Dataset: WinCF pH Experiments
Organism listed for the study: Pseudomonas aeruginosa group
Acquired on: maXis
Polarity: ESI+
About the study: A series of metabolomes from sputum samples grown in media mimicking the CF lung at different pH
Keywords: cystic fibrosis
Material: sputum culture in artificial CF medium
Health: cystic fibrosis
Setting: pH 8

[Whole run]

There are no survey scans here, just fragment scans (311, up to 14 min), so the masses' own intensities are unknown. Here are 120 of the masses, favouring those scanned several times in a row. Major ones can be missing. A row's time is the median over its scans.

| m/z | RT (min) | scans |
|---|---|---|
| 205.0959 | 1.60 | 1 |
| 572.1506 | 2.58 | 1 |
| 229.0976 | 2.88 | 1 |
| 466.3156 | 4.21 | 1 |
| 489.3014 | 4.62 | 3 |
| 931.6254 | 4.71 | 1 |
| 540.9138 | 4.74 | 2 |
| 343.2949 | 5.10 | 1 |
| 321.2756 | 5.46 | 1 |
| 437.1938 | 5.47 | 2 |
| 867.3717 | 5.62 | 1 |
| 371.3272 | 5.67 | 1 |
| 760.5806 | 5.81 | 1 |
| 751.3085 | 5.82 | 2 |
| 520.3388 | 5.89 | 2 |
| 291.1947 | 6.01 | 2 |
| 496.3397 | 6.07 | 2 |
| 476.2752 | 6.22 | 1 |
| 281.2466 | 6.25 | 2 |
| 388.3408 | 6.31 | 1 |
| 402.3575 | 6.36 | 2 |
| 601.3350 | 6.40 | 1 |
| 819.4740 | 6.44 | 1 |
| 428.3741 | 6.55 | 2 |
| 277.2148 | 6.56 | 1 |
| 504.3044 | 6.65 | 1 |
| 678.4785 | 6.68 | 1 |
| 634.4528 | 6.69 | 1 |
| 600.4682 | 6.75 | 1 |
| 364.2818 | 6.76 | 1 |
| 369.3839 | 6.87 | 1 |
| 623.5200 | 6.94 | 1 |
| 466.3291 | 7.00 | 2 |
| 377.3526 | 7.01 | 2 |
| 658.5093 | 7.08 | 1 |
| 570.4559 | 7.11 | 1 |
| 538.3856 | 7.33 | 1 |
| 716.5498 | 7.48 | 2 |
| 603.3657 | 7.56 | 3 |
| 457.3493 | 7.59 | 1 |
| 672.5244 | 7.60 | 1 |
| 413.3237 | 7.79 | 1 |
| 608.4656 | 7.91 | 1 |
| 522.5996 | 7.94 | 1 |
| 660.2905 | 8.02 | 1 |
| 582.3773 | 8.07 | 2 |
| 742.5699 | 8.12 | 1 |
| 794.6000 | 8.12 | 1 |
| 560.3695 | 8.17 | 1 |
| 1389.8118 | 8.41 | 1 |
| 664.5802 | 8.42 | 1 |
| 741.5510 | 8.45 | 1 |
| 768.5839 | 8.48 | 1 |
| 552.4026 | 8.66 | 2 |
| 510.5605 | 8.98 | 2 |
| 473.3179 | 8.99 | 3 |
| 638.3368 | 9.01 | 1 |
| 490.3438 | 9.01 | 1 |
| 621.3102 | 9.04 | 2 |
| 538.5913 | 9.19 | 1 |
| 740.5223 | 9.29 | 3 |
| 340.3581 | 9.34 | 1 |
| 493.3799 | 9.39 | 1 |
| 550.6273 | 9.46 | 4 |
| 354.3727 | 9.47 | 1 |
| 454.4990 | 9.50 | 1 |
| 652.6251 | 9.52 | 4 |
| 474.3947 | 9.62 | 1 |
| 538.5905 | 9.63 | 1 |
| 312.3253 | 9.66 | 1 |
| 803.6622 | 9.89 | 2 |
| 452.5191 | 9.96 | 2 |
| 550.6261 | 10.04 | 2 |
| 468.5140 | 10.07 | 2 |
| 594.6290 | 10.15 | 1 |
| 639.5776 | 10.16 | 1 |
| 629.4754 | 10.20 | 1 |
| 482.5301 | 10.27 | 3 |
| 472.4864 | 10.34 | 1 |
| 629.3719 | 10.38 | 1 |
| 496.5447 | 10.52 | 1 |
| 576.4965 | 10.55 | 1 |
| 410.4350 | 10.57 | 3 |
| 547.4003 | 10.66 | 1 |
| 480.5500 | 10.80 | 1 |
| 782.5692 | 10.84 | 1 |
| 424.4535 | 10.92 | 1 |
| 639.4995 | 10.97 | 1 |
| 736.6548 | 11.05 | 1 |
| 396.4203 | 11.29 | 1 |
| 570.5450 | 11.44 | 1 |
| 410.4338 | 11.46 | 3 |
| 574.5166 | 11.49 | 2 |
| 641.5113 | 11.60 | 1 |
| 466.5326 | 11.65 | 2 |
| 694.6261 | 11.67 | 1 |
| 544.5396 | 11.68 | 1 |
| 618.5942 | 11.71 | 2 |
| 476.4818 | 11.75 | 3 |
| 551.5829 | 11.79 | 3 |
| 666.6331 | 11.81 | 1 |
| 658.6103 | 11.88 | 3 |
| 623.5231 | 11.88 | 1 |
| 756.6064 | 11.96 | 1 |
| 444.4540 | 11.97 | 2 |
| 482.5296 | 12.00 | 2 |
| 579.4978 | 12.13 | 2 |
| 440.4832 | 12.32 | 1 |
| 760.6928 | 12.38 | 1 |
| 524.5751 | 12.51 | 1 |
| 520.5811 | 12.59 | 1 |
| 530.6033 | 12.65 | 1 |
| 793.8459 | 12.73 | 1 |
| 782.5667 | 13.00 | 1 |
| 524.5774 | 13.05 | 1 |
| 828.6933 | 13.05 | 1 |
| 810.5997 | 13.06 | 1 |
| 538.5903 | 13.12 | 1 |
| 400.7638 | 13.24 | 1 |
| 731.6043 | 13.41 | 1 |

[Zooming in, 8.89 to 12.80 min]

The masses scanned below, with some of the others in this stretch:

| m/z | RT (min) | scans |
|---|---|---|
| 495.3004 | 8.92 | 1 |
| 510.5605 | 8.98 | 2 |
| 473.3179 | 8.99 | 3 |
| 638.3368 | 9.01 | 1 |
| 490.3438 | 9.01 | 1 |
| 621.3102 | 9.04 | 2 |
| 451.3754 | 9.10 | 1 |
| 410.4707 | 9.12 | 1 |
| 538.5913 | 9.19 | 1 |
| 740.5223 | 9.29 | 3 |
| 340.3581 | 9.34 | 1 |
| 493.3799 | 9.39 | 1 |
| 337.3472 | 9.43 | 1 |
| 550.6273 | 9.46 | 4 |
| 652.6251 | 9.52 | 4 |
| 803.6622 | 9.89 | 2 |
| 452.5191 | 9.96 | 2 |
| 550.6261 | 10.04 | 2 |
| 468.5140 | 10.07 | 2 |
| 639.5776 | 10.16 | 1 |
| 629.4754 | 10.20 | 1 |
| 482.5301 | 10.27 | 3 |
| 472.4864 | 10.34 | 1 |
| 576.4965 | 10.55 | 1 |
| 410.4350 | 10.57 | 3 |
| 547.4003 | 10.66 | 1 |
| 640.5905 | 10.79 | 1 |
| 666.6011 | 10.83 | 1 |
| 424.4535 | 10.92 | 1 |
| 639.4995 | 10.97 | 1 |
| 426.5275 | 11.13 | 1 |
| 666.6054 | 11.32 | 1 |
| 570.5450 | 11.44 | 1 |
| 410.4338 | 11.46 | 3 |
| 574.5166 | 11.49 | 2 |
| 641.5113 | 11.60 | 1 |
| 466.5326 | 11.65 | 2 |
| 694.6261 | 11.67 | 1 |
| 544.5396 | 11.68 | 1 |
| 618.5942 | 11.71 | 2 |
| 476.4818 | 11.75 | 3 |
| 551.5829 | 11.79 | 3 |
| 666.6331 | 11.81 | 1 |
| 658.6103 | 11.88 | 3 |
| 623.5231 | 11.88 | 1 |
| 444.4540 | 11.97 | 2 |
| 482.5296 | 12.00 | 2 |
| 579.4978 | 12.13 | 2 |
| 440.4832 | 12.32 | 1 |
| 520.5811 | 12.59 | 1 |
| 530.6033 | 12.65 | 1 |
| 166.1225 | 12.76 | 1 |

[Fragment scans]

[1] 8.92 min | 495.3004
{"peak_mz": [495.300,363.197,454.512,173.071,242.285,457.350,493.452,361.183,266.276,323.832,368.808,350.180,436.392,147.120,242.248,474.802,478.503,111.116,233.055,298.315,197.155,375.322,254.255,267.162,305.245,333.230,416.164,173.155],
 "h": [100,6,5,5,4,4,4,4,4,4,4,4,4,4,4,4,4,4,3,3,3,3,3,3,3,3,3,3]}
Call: The ion is C29H45NaO3P+. Another ion of the same compound would help confirm this.

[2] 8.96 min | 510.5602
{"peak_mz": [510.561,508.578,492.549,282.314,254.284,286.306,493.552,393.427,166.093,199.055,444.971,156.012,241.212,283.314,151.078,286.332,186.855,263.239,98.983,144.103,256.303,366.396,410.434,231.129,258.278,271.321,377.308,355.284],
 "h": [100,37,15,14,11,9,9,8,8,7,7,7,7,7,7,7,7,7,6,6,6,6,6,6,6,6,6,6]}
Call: Best ion formula, uncertain: C34H72NO+. A better scan would help confirm this.

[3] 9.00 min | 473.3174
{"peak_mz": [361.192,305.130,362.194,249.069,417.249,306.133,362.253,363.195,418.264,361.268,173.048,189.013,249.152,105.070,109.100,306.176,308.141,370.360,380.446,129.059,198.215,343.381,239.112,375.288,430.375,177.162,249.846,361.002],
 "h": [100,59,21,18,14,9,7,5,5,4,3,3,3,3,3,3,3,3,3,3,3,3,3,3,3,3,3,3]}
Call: Best ion formula, uncertain: C31H41N2O2+. Another ion of the same compound would help confirm this. Confidence 0.82.
Peak assignments:
- m/z 305.130 C19H17N2O2+ (loss of C12H24)
- m/z 361.192 C23H25N2O2+ (loss of C8H16)

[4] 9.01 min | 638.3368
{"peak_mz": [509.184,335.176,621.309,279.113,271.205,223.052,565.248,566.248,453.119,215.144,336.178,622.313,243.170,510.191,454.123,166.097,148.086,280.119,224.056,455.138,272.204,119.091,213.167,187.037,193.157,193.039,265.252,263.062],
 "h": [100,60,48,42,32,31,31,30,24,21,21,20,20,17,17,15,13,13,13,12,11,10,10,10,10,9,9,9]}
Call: Best ion formula, uncertain: C33H54NO7P2+. Confidence 0.58.
Peak assignments:
- m/z 193.039 C3H15O5P2+
- m/z 223.052 C11H12O3P+
- m/z 265.252 C18H33O+
- m/z 271.205 C19H27O+
- m/z 453.119 C21H27O7P2+ (loss of C12H27N)
- m/z 455.138 C21H29O7P2+ (loss of C12H25N)
- m/z 509.184 C25H35O7P2+ (loss of C8H19N)
- m/z 510.191 C25H36O7P2+•
- m/z 565.248 C29H43O7P2+ (loss of C4H11N)
- m/z 621.309 C33H51O7P2+ (loss of NH3)

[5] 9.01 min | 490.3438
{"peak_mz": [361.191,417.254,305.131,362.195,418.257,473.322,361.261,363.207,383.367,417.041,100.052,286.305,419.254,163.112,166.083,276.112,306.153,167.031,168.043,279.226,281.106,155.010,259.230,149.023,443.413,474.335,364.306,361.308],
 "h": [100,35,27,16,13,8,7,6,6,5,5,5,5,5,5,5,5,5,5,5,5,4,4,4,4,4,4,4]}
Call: Best ion formula, uncertain: C29H49NO3P+. Confidence 0.52.
Ranked candidates for C29H45O3P [M+NH4]+:
- CC(C)(C)c1ccc(OP(C)(=O)Oc2ccc(C(C)(C)C)cc2C(C)(C)C)c(C(C)(C)C)c1 (0.24)
- bis(2,4-ditert-butylphenyl) methyl phosphite, COP(Oc1ccc(C(C)(C)C)cc1C(C)(C)C)Oc1ccc(C(C)(C)C)cc1C(C)(C)C (0.07)
- something else (0.69)
Peak assignments:
- m/z 305.131 C17H22O3P+ (loss of C12H27N)
- m/z 361.191 C21H30O3P+ (loss of C8H19N)
- m/z 363.207 C21H32O3P+ (loss of C8H17N)
- m/z 383.367 C28H47+ (loss of CH2NO3P)
- m/z 417.254 C25H38O3P+ (loss of C4H11N)

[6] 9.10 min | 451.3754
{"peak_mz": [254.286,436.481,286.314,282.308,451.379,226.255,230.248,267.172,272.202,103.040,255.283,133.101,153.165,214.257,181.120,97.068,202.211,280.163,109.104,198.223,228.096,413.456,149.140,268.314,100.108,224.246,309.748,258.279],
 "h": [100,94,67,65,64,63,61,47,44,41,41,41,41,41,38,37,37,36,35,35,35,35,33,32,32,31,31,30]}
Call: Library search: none. No formula scored well. Low-mass fragments fit 153.165 C11H21+, 149.140 C5H17N4O+, 133.101 C10H13+.

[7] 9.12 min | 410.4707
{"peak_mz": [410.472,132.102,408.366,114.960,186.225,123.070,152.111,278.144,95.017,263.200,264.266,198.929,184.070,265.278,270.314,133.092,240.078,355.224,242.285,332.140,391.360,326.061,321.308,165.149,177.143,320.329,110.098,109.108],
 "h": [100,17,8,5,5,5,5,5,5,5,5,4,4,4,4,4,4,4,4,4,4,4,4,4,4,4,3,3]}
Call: Best ion formula, uncertain: C28H60N+. A better scan would help confirm this.

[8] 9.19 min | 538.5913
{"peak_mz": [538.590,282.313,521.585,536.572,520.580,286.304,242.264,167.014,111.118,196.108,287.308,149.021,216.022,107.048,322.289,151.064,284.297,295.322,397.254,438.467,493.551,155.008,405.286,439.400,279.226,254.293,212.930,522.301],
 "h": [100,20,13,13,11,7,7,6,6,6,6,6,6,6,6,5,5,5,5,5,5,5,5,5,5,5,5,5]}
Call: Best ion formula, uncertain: C36H76NO+. A better scan would help confirm this.

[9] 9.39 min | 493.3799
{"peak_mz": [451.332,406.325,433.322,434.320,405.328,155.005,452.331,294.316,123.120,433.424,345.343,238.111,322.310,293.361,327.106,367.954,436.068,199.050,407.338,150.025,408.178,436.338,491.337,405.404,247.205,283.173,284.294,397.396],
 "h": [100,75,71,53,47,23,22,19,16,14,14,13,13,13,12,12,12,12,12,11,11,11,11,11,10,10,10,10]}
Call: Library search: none. Formula candidates: C32H49N2O2+ 0.19. Mass differences fit C3H6 to 451.332.

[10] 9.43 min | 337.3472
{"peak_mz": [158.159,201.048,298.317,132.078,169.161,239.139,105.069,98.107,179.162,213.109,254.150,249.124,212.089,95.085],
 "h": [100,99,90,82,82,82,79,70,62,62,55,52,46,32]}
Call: Best ion formula, uncertain: C23H45O+. Another ion of the same compound would help confirm this. Some main peaks are unassigned, so the spectrum may be mixed.

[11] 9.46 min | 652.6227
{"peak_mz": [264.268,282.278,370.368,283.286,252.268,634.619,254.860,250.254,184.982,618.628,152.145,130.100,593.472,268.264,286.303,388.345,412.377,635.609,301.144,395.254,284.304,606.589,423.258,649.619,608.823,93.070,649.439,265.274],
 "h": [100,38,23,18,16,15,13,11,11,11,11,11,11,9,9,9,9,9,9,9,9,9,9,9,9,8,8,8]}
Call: Ion C41H82NO4+, likely [M+H]+ of C41H81NO4; structure open. Confidence 0.76. Likely class: Sphingolipids.
Peak assignments:
- m/z 93.070 C7H9+
- m/z 250.254 C17H32N+
- m/z 252.268 C17H34N+
- m/z 264.268 C18H34N+
- m/z 268.264 C17H34NO+
- m/z 282.278 C18H36NO+
- m/z 370.368 C23H48NO2+
- m/z 412.377 C25H50NO3+

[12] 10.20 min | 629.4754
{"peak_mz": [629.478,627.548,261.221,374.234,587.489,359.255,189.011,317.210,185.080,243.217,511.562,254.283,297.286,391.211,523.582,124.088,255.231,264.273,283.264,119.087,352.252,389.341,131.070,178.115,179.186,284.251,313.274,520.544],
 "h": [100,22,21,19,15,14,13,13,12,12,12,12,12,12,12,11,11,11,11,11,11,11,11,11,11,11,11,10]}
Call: Best ion formula, uncertain: C37H66NaO6+. The call may need more than this one scan.

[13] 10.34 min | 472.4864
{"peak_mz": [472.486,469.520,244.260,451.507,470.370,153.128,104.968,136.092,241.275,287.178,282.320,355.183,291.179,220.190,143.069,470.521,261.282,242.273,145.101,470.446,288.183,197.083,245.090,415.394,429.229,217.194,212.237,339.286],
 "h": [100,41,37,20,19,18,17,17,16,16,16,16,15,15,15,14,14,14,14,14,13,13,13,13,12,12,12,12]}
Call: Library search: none. No formula scored well. Low-mass fragments fit 153.128 C10H17O+, 145.101 C11H13+.

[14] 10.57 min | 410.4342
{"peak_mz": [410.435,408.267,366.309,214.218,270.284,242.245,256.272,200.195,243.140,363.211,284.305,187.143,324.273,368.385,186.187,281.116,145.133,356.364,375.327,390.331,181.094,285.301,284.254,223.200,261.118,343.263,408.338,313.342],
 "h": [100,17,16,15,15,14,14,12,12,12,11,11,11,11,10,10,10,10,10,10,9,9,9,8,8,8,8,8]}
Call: Best ion formula, uncertain: C27H56NO+. A better scan would help confirm this.

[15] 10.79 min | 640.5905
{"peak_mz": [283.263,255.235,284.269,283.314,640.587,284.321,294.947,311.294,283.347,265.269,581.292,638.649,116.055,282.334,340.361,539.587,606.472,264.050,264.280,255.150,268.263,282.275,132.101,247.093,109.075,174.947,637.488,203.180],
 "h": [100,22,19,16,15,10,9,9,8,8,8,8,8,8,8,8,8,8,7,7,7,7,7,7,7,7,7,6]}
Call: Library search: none. Formula candidates: C39H78NO5+ 0.16.

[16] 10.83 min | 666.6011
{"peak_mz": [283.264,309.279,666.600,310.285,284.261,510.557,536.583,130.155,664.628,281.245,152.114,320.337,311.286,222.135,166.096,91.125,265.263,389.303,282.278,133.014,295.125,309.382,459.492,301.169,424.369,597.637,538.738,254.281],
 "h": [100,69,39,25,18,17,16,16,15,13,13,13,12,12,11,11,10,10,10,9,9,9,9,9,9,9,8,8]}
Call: Best ion formula, uncertain: C41H80NO5+. Confidence 0.60.
Peak assignments:
- m/z 281.245 C18H33O2+
- m/z 282.278 C18H36NO+
- m/z 283.264 C18H35O2+
- m/z 309.279 C20H37O2+
- m/z 459.492 C33H63+
- m/z 510.557 C34H72NO+ (loss of C7H8O4)
- m/z 666.600 C41H80NO5+ precursor

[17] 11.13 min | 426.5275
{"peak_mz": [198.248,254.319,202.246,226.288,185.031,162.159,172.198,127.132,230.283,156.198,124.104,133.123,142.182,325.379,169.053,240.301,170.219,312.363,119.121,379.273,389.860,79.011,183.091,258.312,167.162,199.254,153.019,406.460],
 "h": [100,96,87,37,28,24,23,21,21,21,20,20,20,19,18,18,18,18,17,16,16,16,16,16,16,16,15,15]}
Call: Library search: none. No formula scored well. Low-mass fragments fit 162.159 C7H20N3O+, 133.123 C7H17O2+.

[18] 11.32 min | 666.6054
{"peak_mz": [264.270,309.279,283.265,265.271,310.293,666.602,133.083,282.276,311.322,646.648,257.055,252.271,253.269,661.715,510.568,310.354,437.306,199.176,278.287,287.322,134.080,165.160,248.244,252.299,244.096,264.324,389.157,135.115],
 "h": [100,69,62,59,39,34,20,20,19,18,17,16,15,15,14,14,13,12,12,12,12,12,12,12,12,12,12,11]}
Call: Best ion formula, uncertain: C41H80NO5+. Some main peaks are unassigned, so the spectrum may be mixed.

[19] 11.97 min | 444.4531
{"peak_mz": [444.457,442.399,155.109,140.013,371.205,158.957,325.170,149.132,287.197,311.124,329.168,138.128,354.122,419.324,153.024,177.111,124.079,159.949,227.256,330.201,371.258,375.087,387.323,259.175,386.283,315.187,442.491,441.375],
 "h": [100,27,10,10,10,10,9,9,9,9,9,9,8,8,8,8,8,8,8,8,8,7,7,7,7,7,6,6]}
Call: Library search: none. No formula scored well. Low-mass fragments fit 149.132 C11H17+, 138.128 C9H16N+.

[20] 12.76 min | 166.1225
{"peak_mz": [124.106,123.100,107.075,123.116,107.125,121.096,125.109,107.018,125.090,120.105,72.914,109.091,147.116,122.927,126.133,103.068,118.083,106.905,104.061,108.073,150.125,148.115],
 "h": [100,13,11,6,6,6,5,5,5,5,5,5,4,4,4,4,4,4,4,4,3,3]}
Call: The ion is C10H16NO+. Some main peaks are unassigned, so the spectrum may be mixed.

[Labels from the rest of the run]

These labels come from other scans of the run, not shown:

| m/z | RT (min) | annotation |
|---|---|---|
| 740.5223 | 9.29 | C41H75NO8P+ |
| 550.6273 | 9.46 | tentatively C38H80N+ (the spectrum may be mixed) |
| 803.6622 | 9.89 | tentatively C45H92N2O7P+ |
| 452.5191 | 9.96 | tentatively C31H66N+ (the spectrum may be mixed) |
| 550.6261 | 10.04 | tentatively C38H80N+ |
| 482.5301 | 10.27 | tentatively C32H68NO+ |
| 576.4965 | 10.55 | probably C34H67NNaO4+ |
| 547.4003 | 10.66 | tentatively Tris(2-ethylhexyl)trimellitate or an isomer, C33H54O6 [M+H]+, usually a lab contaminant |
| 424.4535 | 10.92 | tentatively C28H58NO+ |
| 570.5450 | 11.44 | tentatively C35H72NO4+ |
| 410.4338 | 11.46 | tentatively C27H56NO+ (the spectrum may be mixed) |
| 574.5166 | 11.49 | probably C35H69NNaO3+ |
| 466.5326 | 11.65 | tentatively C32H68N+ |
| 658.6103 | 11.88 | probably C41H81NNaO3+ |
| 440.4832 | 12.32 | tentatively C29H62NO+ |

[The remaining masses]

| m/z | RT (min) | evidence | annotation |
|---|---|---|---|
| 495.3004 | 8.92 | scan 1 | probably C29H45NaO3P+ |
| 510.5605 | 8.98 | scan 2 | tentatively C34H72NO+ |
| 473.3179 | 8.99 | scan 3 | tentatively C31H41N2O2+ |
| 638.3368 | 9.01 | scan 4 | tentatively C33H54NO7P2+ |
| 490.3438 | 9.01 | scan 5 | tentatively C29H49NO3P+ |
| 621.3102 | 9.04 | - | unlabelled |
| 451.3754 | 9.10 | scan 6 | unlabelled |
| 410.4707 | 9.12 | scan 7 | tentatively C28H60N+ |
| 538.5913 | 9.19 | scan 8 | tentatively C36H76NO+ |
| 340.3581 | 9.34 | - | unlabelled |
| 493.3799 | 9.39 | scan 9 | unlabelled |
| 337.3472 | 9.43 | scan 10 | tentatively C23H45O+ (the spectrum may be mixed) |
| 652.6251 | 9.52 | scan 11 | probably C41H81NO4 [M+H]+ |
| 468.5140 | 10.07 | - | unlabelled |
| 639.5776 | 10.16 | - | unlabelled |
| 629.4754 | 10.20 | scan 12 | tentatively C37H66NaO6+ |
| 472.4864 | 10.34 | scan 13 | unlabelled |
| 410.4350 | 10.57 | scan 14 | tentatively C27H56NO+ |
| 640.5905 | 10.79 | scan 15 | unlabelled |
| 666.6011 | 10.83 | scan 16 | tentatively C41H80NO5+ |
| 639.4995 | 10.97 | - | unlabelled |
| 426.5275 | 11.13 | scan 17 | unlabelled |
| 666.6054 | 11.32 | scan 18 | tentatively C41H80NO5+ (the spectrum may be mixed) |
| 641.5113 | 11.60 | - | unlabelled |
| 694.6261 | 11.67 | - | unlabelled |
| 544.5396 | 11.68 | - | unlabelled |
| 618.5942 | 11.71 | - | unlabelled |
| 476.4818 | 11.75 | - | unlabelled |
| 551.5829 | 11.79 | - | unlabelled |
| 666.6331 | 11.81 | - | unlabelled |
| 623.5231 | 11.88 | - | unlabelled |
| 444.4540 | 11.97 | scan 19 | unlabelled |
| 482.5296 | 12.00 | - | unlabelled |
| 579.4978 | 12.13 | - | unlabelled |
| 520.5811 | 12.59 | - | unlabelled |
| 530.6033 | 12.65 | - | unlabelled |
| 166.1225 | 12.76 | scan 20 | probably C10H16NO+ (the spectrum may be mixed) |